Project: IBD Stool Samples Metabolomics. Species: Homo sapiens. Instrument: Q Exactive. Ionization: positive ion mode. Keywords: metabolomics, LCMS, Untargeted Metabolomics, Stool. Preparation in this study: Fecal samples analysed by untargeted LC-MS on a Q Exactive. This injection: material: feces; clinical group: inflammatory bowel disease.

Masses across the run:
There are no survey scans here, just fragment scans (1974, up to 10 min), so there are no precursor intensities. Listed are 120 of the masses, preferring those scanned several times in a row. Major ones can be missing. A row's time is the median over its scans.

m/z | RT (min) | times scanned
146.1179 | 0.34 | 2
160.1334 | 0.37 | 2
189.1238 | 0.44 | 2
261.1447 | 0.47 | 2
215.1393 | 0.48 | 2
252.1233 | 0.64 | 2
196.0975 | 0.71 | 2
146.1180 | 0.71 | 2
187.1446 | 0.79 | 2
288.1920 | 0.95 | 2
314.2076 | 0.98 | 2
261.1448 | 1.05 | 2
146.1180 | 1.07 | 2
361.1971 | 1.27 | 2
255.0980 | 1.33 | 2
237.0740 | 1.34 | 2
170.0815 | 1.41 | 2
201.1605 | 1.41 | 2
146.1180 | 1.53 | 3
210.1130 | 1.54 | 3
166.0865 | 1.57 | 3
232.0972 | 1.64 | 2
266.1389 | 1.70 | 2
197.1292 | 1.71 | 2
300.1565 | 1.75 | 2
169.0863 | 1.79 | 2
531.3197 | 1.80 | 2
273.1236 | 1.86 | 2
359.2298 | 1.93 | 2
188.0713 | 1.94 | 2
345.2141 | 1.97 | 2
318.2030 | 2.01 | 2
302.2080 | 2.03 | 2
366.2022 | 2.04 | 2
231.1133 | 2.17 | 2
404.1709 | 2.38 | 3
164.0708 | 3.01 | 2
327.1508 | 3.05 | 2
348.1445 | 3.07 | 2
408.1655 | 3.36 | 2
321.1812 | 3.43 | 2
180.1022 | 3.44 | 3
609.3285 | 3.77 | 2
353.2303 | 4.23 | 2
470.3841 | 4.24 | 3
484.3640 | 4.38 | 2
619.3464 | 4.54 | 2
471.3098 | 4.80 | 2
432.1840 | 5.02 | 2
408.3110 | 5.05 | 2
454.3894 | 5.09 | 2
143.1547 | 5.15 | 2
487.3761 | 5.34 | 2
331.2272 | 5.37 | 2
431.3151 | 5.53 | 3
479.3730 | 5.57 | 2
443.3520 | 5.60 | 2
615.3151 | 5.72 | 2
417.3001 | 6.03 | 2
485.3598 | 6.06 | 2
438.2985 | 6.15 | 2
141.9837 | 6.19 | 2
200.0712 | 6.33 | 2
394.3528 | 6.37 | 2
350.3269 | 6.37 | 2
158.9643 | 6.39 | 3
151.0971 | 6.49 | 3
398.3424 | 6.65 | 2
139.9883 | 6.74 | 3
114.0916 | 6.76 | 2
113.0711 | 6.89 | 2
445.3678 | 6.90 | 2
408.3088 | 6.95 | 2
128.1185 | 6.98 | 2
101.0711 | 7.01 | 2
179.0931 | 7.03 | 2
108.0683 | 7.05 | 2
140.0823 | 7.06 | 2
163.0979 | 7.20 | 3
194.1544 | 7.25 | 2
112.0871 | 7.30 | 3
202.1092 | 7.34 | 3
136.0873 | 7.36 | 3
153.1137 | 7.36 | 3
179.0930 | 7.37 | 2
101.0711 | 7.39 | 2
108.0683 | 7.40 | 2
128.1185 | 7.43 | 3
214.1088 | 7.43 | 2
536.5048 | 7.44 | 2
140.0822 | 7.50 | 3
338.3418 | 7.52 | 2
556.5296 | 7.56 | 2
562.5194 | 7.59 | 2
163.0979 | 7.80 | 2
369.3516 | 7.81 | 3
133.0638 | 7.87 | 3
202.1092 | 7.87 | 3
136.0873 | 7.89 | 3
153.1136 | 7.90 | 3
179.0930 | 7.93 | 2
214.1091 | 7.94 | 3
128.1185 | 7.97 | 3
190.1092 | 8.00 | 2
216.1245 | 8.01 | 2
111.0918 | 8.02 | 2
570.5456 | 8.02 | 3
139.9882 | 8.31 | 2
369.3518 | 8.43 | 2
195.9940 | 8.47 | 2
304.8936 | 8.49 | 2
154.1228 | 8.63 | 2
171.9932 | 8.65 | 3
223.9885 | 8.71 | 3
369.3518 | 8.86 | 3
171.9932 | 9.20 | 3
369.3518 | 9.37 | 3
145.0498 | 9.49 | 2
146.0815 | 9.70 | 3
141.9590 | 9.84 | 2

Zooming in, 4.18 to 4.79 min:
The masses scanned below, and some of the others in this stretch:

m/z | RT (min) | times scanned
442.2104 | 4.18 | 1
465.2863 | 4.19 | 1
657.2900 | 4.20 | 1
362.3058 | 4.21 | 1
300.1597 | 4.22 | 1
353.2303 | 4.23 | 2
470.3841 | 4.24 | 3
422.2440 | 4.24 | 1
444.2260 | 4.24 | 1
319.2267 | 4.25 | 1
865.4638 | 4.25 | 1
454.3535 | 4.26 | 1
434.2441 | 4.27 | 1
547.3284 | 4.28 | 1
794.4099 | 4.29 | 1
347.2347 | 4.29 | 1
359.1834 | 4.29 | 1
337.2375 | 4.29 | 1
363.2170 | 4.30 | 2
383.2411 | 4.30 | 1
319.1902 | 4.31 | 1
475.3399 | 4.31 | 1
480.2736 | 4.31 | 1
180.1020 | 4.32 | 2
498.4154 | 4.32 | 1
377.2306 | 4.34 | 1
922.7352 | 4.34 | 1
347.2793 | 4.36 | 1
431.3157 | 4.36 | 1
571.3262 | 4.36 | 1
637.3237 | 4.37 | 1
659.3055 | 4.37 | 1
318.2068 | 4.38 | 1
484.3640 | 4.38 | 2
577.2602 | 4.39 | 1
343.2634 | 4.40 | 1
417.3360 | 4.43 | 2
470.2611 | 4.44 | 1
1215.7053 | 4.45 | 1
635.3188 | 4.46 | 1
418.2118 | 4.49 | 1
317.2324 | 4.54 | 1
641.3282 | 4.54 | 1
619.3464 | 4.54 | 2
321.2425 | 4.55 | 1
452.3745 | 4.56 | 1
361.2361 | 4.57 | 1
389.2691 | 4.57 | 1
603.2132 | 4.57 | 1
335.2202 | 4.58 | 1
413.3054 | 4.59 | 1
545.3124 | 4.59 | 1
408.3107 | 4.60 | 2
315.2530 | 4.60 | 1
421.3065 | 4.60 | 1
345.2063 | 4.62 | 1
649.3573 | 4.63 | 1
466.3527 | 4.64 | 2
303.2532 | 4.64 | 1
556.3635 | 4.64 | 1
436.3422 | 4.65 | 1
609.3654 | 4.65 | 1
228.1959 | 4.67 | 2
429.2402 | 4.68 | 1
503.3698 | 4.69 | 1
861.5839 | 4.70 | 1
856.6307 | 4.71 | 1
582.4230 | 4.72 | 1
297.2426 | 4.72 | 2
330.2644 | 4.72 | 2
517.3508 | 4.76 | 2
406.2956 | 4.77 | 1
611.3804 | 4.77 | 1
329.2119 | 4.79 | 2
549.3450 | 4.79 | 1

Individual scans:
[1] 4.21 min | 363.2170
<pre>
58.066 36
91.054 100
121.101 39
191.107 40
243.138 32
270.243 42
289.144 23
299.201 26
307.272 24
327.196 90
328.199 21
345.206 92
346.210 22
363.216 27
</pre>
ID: The ion is C21H31O5+. Estimated probability 0.99.
Fragment ions:
91.054 = C7H7+
121.101 = C9H13+
191.107 = C12H15O2+
243.138 = C16H19O2+
289.144 = C17H21O4+ (C4H10O lost)
299.201 = C20H27O2+ (CH2O2 + H2O lost)
327.196 = C21H27O3+ (2 H2O lost)
345.206 = C21H29O4+ (H2O lost)
363.216 = C21H31O5+ precursor
Chance of each structure:
CC12CC(O)C(O)CC1CCC1C2C2CC3(C(O)O2)C(C(=O)CO)CCC13 as [M+H-H2O]+ (0.14)
Poststerone, CC(=O)C1CCC2(O)C3=CC(=O)C4CC(O)C(O)CC4(C)C3CCC12C as [M+H]+ (0.13)
something else (0.73)

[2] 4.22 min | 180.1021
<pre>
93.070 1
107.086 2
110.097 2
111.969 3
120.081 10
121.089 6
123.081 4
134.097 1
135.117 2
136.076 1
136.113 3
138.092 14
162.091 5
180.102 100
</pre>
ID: The ion is C10H14NO2+. Estimated probability 1.00.
Fragment ions:
93.070 = C7H9+ (C3H5NO2 lost)
107.086 = C8H11+ (C2H3NO2 lost)
110.097 = C7H12N+ (C3H2O2 lost)
120.081 = C8H10N+ (C2H4O2 lost)
121.089 = C8H11N+•
123.081 = C8H11O+ (C2H3NO lost)
134.097 = C9H12N+ (CH2O2 lost)
136.076 = C8H10NO+ (C2H4O lost)
136.113 = C9H14N+ (CO2 lost)
138.092 = C8H12NO+ (C2H2O lost)
162.091 = C10H12NO+ (H2O lost)
180.102 = C10H14NO2+ precursor

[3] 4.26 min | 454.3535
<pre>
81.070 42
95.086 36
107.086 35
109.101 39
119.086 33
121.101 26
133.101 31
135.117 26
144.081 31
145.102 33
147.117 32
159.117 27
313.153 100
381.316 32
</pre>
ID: The ion is C26H48NO5+. Estimated probability 1.00.
Fragment ions:
81.070 = C6H9+
95.086 = C7H11+
107.086 = C8H11+
109.101 = C8H13+
119.086 = C9H11+
121.101 = C9H13+
133.101 = C10H13+
135.117 = C10H15+
145.102 = C11H13+
147.117 = C11H15+
159.117 = C12H15+

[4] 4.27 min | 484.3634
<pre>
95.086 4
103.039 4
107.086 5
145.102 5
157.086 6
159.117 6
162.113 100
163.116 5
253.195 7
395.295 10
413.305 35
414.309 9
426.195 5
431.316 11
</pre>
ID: Tentative composition C27H50NO6+. Estimated probability 0.83. Class: Steroids and steroid derivatives.
Fragment ions:
95.086 = C7H11+
103.039 = C4H7O3+
107.086 = C8H11+
145.102 = C11H13+
157.086 = C8H13O3+
159.117 = C12H15+
162.113 = C7H16NO3+
253.195 = C19H25+
395.295 = C27H39O2+
413.305 = C27H41O3+
431.316 = C27H43O4+ (2 H2O + NH3 lost)

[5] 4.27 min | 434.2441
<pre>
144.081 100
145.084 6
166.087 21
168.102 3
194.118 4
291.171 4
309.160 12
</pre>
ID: Tentative composition C26H32N3O3+. This ion alone may not settle the call. Estimated probability 0.58.
Fragment ions:
144.081 = C10H10N+
166.087 = C9H12NO2+
194.118 = C11H16NO2+
291.171 = C16H23N2O3+
309.160 = C19H21N2O2+

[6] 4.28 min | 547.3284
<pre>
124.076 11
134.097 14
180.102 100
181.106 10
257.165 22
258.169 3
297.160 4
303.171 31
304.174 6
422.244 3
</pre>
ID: Tentative composition C32H43N4O4+. Estimated probability 0.58.
Fragment ions:
124.076 = C7H10NO+
134.097 = C9H12N+
180.102 = C10H14NO2+
257.165 = C16H21N2O+
303.171 = C17H23N2O3+

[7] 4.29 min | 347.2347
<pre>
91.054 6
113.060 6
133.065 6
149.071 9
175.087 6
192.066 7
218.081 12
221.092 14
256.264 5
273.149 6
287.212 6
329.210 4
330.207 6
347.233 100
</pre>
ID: Likely formula C20H30N2O3 ([M+H]+, ion C20H31N2O3+). Estimated probability 0.80.
Fragment ions:
91.054 = C7H7+
113.060 = C6H9O2+
133.065 = C9H9O+
149.071 = C8H9N2O+
175.087 = C10H11N2O+
192.066 = C10H10NO3+
218.081 = C12H12NO3+
221.092 = C11H13N2O3+
273.149 = C17H21O3+ (C3H10N2 lost)
287.212 = C18H27N2O+ (C2H4O2 lost)
330.207 = C20H28NO3+ (NH3 lost)
347.233 = C20H31N2O3+ precursor

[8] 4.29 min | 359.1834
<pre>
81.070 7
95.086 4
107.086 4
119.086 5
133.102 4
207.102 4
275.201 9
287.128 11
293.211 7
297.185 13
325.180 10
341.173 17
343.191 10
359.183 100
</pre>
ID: Likely formula C19H28O5 ([M+Na]+, ion C19H28NaO5+). Estimated probability 0.72.
Fragment ions:
81.070 = C6H9+
95.086 = C7H11+
107.086 = C8H11+
119.086 = C9H11+
133.102 = C10H13+
207.102 = C12H15O3+
275.201 = C18H27O2+ (CHNaO3 lost)
341.173 = C19H26NaO4+ (H2O lost)
359.183 = C19H28NaO5+ precursor

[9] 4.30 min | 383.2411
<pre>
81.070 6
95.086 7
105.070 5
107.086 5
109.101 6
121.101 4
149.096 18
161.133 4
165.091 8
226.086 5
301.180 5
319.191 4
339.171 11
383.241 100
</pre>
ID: Small ions: 161.133 C12H17+, 149.096 C10H13O+, 121.101 C9H13+, 109.101 C8H13+, 107.086 C8H11+, 105.070 C8H9+, 95.086 C7H11+, 81.070 C6H9+. No formula scored well. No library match.

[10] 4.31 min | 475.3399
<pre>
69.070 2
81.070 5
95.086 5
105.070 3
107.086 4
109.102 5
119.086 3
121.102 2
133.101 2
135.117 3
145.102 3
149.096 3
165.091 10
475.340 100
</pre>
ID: Likely formula C27H48O5 ([M+Na]+, ion C27H48NaO5+). Estimated probability 0.71.
Fragment ions:
69.070 = C5H9+
81.070 = C6H9+
95.086 = C7H11+
105.070 = C8H9+
107.086 = C8H11+
109.102 = C8H13+
119.086 = C9H11+
121.102 = C9H13+
133.101 = C10H13+
135.117 = C10H15+
145.102 = C11H13+
149.096 = C10H13O+
165.091 = C10H13O2+
475.340 = C27H48NaO5+ precursor

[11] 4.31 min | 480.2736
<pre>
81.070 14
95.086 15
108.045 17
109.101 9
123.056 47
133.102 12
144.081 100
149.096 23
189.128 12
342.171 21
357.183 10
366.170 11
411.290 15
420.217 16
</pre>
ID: Small ions: 149.096 C10H13O+, 144.081 C10H10N+, 133.102 C10H13+, 123.056 C6H7N2O+, 109.101 C8H13+, 108.045 C6H6NO+, 95.086 C7H11+, 81.070 C6H9+. No formula scored well. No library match.

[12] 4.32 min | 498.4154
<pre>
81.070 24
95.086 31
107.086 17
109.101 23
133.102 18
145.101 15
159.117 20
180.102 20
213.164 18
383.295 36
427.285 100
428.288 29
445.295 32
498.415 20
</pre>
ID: Small ions: 159.117 C12H15+, 145.101 C11H13+, 133.102 C10H13+, 109.101 C8H13+, 107.086 C8H11+, 95.086 C7H11+, 81.070 C6H9+. No formula scored well. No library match.

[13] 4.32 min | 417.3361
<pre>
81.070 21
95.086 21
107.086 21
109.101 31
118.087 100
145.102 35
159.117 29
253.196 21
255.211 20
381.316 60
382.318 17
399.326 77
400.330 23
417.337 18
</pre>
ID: Likely formula C27H48O5 ([M+H-2H2O]+, ion C27H45O3+). Estimated probability 0.78. Class: Steroids and steroid derivatives.
Fragment ions:
81.070 = C6H9+
95.086 = C7H11+
107.086 = C8H11+
109.101 = C8H13+
145.102 = C11H13+
159.117 = C12H15+
255.211 = C19H27+
381.316 = C27H41O+ (2 H2O lost)
399.326 = C27H43O2+ (H2O lost)
417.337 = C27H45O3+ precursor

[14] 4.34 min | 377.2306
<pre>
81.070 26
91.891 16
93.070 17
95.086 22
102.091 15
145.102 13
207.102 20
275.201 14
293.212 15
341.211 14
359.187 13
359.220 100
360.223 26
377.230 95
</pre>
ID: Tentative composition C20H34NaO5+. Estimated probability 0.86.
Fragment ions:
81.070 = C6H9+
93.070 = C7H9+
95.086 = C7H11+
145.102 = C11H13+
207.102 = C12H15O3+
275.201 = C18H27O2+
293.212 = C18H29O3+ (C2H5NaO2 lost)
359.220 = C20H32NaO4+ (H2O lost)
377.230 = C20H34NaO5+ precursor
Chance of each structure for C20H34O5 [M+Na]+:
dinoprost, CCCCCC(O)C=CC1C(O)CC(O)C1CC=CCCCC(=O)O (0.07)
6-beta-Prostaglandin I1, CCCCCC(O)C=CC1C(O)CC2OC(CCCCC(=O)O)CC21 (0.05)
PGD1, CCCCCC(O)C=CC1C(=O)CC(O)C1CCCCCCC(=O)O (0.05)
something else (0.83)

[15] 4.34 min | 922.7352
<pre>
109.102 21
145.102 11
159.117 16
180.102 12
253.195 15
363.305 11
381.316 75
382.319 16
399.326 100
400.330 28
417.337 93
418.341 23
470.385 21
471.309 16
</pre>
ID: Appears at about the same time as scan 10, and together they fit one molecule, C27H48O5, as [M+Na]+ there and [2M+NH4]+ here. Likely Latimerol, CC(CCCC(CO)CO)C1CCC2C3C(O)CC4CC(O)CCC4(C)C3CC(O)C12C or a close isomer (C27H48O5, [2M+NH4]+). Estimated probability 0.82. Class: Steroids and steroid derivatives. This ion alone may not settle the call.
Fragment ions:
109.102 = C8H13+
145.102 = C11H13+
159.117 = C12H15+
180.102 = C10H14NO2+
253.195 = C19H25+
363.305 = C27H39+
381.316 = C27H41O+
399.326 = C27H43O2+
417.337 = C27H45O3+
470.385 = C27H52NO5+

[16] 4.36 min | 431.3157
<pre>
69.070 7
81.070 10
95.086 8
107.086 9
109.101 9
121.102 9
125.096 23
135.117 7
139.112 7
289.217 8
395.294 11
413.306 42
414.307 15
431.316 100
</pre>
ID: Likely formula C27H42O4 ([M+H]+, ion C27H43O4+). Estimated probability 0.84.
Fragment ions:
69.070 = C5H9+
81.070 = C6H9+
95.086 = C7H11+
107.086 = C8H11+
109.101 = C8H13+
121.102 = C9H13+
125.096 = C8H13O+
135.117 = C10H15+
139.112 = C9H15O+
289.217 = C19H29O2+
395.294 = C27H39O2+ (2 H2O lost)
413.306 = C27H41O3+ (H2O lost)
431.316 = C27H43O4+ precursor
Chance of each structure for C27H42O4 [M+H]+:
CC1=C(CCC(C)CO)OC2CC3C4CCC5CC(O)CCC5(C)C4CC(=O)C3(C)C12 (0.16)
something else (0.84)

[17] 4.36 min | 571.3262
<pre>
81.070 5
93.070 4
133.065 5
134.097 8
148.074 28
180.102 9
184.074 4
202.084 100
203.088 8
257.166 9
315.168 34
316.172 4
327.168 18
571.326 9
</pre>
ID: Small ions: 134.097 C9H12N+, 81.070 C6H9+. No formula scored well. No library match.

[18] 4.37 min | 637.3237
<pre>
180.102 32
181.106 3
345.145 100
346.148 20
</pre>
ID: Tentative composition C34H45N4O8+. Estimated probability 0.64.
Fragment ions:
180.102 = C10H14NO2+
345.145 = C18H21N2O5+

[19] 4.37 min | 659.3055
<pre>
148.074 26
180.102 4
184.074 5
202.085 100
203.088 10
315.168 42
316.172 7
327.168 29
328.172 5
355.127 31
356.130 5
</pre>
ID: Tentative composition C34H44N4NaO8+. Estimated probability 0.57.
Fragment ions:
148.074 = C7H11NNaO+
202.085 = C10H13NNaO2+
315.168 = C16H24N2NaO3+
327.168 = C17H24N2NaO3+

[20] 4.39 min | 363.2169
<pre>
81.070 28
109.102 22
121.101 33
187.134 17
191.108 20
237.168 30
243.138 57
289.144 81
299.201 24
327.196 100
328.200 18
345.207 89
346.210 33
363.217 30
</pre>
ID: Likely formula C21H30O5 ([M+H]+, ion C21H31O5+). Estimated probability 0.92.
Fragment ions:
81.070 = C6H9+
109.102 = C8H13+
121.101 = C9H13+
187.134 = C10H19O3+
191.108 = C12H15O2+
243.138 = C16H19O2+
289.144 = C17H21O4+ (C4H10O lost)
299.201 = C20H27O2+ (CH2O2 + H2O lost)
327.196 = C21H27O3+ (2 H2O lost)
345.207 = C21H29O4+ (H2O lost)
363.217 = C21H31O5+ precursor

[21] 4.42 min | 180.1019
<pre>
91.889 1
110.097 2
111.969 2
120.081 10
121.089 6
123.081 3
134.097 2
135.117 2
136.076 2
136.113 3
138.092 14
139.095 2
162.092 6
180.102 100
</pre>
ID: The ion is C10H14NO2+. Estimated probability 0.99.
Fragment ions:
110.097 = C7H12N+ (C3H2O2 lost)
120.081 = C8H10N+ (C2H4O2 lost)
121.089 = C8H11N+•
123.081 = C8H11O+ (C2H3NO lost)
134.097 = C9H12N+ (CH2O2 lost)
136.076 = C8H10NO+ (C2H4O lost)
136.113 = C9H14N+ (CO2 lost)
138.092 = C8H12NO+ (C2H2O lost)
162.092 = C10H12NO+ (H2O lost)
180.102 = C10H14NO2+ precursor

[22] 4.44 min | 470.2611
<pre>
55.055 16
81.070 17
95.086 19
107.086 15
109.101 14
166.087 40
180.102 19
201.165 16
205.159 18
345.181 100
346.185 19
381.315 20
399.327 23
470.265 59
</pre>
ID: Small ions: 109.101 C8H13+, 107.086 C8H11+, 95.086 C7H11+, 81.070 C6H9+, 55.055 C4H7+. No formula scored well. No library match.

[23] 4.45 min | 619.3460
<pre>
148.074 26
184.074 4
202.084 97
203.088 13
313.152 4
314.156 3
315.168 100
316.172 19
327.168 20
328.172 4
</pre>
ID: [M+Na]+ of C33H48N4O6, probably Stercobilinogen, CCC1C(=O)NC(Cc2[nH]c(Cc3[nH]c(CC4NC(=O)C(C)C4CC)c(C)c3CCC(=O)O)c(CCC(=O)O)c2C)C1C. Estimated probability 0.77.
Fragment ions:
148.074 = C7H11NNaO+
202.084 = C10H13NNaO2+
Chance of each structure for C33H48N4O6 [M+Na]+:
Stercobilinogen, CCC1C(=O)NC(Cc2[nH]c(Cc3[nH]c(CC4NC(=O)C(C)C4CC)c(C)c3CCC(=O)O)c(CCC(=O)O)c2C)C1C (0.77)
something else (0.23)

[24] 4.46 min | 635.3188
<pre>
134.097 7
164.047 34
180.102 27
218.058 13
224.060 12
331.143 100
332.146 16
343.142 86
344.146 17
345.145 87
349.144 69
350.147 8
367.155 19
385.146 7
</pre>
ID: Appears at about the same time as scan 23, and together they fit one molecule, C33H48N4O6, as [M+Na]+ there and [M+K]+ here. Going by this scan only: Small ions: 134.097 C9H12N+. Tentative formulas, best first: C32H47N2O11+, score 0.11. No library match.

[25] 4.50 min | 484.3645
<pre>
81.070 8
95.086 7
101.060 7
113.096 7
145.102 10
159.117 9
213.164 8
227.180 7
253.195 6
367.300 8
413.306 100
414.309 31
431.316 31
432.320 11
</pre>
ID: Likely formula C27H46O6 ([M+NH4]+, ion C27H50NO6+). Estimated probability 0.98. Class: Steroids and steroid derivatives.
Fragment ions:
81.070 = C6H9+
95.086 = C7H11+
101.060 = C5H9O2+
113.096 = C7H13O+
145.102 = C11H13+
159.117 = C12H15+
213.164 = C16H21+
227.180 = C17H23+
253.195 = C19H25+
367.300 = C26H39O+
413.306 = C27H41O3+
431.316 = C27H43O4+ (2 H2O + NH3 lost)
Chance of each structure for C27H46O6 [M+NH4]+:
CC(CCC(O)C(C)C(=O)O)C1CCC2C3C(O)CC4CC(O)CCC4(C)C3CC(O)C12C (0.13)
CC(CCCC(C)(O)C(=O)O)C1CCC2C3C(O)CC4CC(O)CCC4(C)C3CC(O)C12C (0.11)
CC(CCC(O)C(C)C(=O)O)C1C(O)CC2C3C(O)CC4CC(O)CCC4(C)C3CCC21C (0.03)
something else (0.73)

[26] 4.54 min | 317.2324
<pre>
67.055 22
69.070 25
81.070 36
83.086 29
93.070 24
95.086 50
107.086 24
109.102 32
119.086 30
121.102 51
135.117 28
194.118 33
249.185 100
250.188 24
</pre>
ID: Likely formula C17H32O5 ([M+H]+, ion C17H33O5+). Estimated probability 0.95.
Fragment ions:
67.055 = C5H7+
69.070 = C5H9+
81.070 = C6H9+
83.086 = C6H11+
93.070 = C7H9+
95.086 = C7H11+
107.086 = C8H11+
109.102 = C8H13+
119.086 = C9H11+
121.102 = C9H13+
135.117 = C10H15+
249.185 = C16H25O2+

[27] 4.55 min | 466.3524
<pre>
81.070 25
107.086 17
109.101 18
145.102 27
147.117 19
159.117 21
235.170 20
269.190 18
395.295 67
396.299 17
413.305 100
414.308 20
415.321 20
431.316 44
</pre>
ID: The ion is C27H48NO5+. Estimated probability 1.00. Class: Steroids and steroid derivatives.
Fragment ions:
81.070 = C6H9+
107.086 = C8H11+
109.101 = C8H13+
145.102 = C11H13+
147.117 = C11H15+
159.117 = C12H15+
235.170 = C15H23O2+
395.295 = C27H39O2+
413.305 = C27H41O3+ (2 H2O + NH3 lost)
431.316 = C27H43O4+ (H2O + NH3 lost)

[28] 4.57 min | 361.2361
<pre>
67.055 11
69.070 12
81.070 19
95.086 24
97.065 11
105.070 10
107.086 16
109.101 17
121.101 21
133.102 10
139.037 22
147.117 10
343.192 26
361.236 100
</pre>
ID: Small ions: 147.117 C11H15+, 133.102 C10H13+, 121.101 C9H13+, 109.101 C8H13+, 107.086 C8H11+, 105.070 C8H9+, 97.065 C6H9O+, 95.086 C7H11+, 81.070 C6H9+, 69.070 C5H9+, 67.055 C5H7+. No formula scored well. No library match.

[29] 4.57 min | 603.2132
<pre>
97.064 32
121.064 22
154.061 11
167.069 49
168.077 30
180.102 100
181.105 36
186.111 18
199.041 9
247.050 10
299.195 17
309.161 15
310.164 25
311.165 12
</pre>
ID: Small ions: 168.077 C7H10N3O2+, 154.061 C6H8N3O2+. No formula scored well. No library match.

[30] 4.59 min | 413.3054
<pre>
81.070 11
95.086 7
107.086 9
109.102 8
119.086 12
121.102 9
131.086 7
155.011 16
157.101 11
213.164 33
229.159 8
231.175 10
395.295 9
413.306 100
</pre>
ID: The ion is C27H41O3+. Estimated probability 1.00.
Fragment ions:
81.070 = C6H9+
95.086 = C7H11+
107.086 = C8H11+
109.102 = C8H13+
119.086 = C9H11+
121.102 = C9H13+
131.086 = C10H11+
157.101 = C12H13+
213.164 = C16H21+
229.159 = C16H21O+
231.175 = C16H23O+
395.295 = C27H39O2+ (H2O lost)
413.306 = C27H41O3+ precursor

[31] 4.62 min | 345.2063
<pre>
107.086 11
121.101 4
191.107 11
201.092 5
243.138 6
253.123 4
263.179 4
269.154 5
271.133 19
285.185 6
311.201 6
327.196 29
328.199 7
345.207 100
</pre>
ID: The ion is C21H29O4+. Estimated probability 0.99.
Fragment ions:
107.086 = C8H11+
121.101 = C9H13+
191.107 = C12H15O2+
201.092 = C13H13O2+
243.138 = C16H19O2+
263.179 = C20H23+
269.154 = C18H21O2+ (C3H8O2 lost)
271.133 = C17H19O3+ (C4H10O lost)
285.185 = C19H25O2+ (C2H4O2 lost)
327.196 = C21H27O3+ (H2O lost)
345.207 = C21H29O4+ precursor

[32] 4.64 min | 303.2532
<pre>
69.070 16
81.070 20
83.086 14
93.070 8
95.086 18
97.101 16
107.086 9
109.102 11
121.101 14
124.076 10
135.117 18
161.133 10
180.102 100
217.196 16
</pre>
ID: Likely formula C17H34O4 ([M+H]+, ion C17H35O4+). Estimated probability 0.92. Class: Fatty Acyls.
Fragment ions:
69.070 = C5H9+
81.070 = C6H9+
83.086 = C6H11+
93.070 = C7H9+
95.086 = C7H11+
97.101 = C7H13+
107.086 = C8H11+
109.102 = C8H13+
121.101 = C9H13+
135.117 = C10H15+
161.133 = C12H17+
217.196 = C16H25+
Chance of each structure for C17H34O4 [M+H]+:
methyl 9,16-dihydroxyhexadecanoate, COC(=O)CCCCCCCC(O)CCCCCCCO (0.15)
methyl 10,16-dihydroxyhexadecanoate, COC(=O)CCCCCCCCC(O)CCCCCCO (0.10)
methyl 8,16-dihydroxyhexadecanoate, COC(=O)CCCCCCC(O)CCCCCCCCO (0.04)
something else (0.71)

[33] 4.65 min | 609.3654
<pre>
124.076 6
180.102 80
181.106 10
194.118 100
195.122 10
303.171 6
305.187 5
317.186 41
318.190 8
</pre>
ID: Tentative composition C34H49N4O6+. Estimated probability 0.74. Class: Tetrapyrroles and derivatives.
Fragment ions:
124.076 = C7H10NO+
180.102 = C10H14NO2+
194.118 = C11H16NO2+
303.171 = C17H23N2O3+
305.187 = C17H25N2O3+
317.186 = C18H25N2O3+

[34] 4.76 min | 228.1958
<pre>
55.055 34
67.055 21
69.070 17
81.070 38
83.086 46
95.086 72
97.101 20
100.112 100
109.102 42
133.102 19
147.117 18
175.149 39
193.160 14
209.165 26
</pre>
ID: The ion is C13H26NO2+. Estimated probability 1.00.
Fragment ions:
55.055 = C4H7+
67.055 = C5H7+
69.070 = C5H9+
81.070 = C6H9+
83.086 = C6H11+
95.086 = C7H11+
97.101 = C7H13+
100.112 = C6H14N+
109.102 = C8H13+
133.102 = C10H13+
147.117 = C11H15+
175.149 = C13H19+ (2 H2O + NH3 lost)
193.160 = C13H21O+ (H2O + NH3 lost)

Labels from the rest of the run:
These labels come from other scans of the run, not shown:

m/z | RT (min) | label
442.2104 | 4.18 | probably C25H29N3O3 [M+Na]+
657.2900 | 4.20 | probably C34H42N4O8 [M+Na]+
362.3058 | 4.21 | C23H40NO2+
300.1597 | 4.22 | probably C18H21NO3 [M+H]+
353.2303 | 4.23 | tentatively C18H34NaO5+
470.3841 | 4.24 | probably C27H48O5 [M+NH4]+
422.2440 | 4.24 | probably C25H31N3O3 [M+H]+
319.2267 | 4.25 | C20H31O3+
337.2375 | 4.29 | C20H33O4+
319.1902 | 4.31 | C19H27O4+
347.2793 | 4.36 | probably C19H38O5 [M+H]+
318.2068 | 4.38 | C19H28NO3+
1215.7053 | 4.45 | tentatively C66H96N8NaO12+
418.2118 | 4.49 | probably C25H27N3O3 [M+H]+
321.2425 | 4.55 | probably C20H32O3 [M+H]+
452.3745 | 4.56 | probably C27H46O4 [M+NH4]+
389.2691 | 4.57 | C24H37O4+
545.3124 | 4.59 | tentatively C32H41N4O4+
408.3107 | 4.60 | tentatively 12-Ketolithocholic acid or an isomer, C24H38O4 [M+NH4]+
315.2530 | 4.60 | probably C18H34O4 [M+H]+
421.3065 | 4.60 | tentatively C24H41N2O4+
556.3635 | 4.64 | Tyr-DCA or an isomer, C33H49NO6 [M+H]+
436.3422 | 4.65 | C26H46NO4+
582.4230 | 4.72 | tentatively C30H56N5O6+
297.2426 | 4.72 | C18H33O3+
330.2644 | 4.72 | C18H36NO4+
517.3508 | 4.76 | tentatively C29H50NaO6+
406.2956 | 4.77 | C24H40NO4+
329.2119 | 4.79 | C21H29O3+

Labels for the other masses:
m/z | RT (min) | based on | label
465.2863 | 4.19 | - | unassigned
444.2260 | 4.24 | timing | probably [M+Na]+ of the molecule that gives 422.2440 (C25H31N3O3)
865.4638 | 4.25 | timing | probably [2M+Na]+ of the molecule that gives 422.2440 (C25H31N3O3)
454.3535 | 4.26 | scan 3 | C26H48NO5+
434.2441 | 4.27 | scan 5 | tentatively C26H32N3O3+
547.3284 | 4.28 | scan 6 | tentatively C32H43N4O4+
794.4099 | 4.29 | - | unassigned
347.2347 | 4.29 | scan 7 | probably C20H30N2O3 [M+H]+
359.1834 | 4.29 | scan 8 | probably C19H28O5 [M+Na]+
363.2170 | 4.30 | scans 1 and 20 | probably C21H30O5 [M+H]+
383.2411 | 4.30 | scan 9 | unassigned
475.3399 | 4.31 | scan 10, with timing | probably [M+Na]+ of the molecule that gives 922.7352 (likely Latimerol or an isomer)
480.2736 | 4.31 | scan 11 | unassigned
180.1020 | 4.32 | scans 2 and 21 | C10H14NO2+
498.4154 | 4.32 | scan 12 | unassigned
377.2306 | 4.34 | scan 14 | tentatively C20H34NaO5+
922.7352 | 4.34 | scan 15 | likely Latimerol or an isomer, C27H48O5 [2M+NH4]+
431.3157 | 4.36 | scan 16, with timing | probably [M+H-2H2O]+ of the molecule that gives 484.3640 (C27H46O6)
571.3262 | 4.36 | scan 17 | unassigned
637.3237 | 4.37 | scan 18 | tentatively C34H45N4O8+
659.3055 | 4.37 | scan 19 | tentatively C34H44N4NaO8+
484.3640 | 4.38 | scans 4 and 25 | probably C27H46O6 [M+NH4]+
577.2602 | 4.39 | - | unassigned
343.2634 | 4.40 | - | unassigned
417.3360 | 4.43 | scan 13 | probably C27H48O5 [M+H-2H2O]+
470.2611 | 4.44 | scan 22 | unassigned
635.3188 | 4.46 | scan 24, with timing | probably [M+K]+ of the molecule that gives 619.3464 (likely Stercobilinogen)
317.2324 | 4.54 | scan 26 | probably C17H32O5 [M+H]+
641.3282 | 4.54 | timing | probably [M+2Na-H]+ of the molecule that gives 619.3464 (likely Stercobilinogen)
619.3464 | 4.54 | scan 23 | likely Stercobilinogen, C33H48N4O6 [M+Na]+
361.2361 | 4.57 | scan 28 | unassigned
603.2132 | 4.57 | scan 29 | unassigned
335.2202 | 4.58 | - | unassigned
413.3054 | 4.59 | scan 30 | C27H41O3+
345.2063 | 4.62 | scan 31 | C21H29O4+
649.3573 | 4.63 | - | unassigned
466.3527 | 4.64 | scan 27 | C27H48NO5+
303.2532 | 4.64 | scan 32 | probably C17H34O4 [M+H]+
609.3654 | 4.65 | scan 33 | tentatively C34H49N4O6+
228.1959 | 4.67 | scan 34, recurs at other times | C13H26NO2+ (perhaps background, or a peak's tail)
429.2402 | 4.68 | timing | probably [M+K]+ of the molecule that gives 408.3107 (tentatively 12-Ketolithocholic acid or an isomer)
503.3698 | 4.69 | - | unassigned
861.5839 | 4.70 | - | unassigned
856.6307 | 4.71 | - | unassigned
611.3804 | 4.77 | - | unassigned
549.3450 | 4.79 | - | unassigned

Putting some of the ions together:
- At 4.24 min, 3 masses probably come from one molecule, C25H31N3O3: 422.2440 [M+H]+, 444.2260 [M+Na]+ and 865.4638 [2M+Na]+.
- At 4.34 min, 2 masses probably come from one molecule, likely Latimerol or an isomer (C27H48O5): 922.7352 [2M+NH4]+ and 475.3399 [M+Na]+.
- At 4.38 min, 2 masses probably come from one molecule, C27H46O6: 484.3640 [M+NH4]+ and 431.3157 [M+H-2H2O]+.
- At 4.54 min, 3 masses probably come from one molecule, likely Stercobilinogen (C33H48N4O6): 619.3464 [M+Na]+, 635.3188 [M+K]+ and 641.3282 [M+2Na-H]+.
- At 4.60 min, 2 masses probably come from one molecule, tentatively 12-Ketolithocholic acid or an isomer (C24H38O4): 408.3107 [M+NH4]+ and 429.2402 [M+K]+.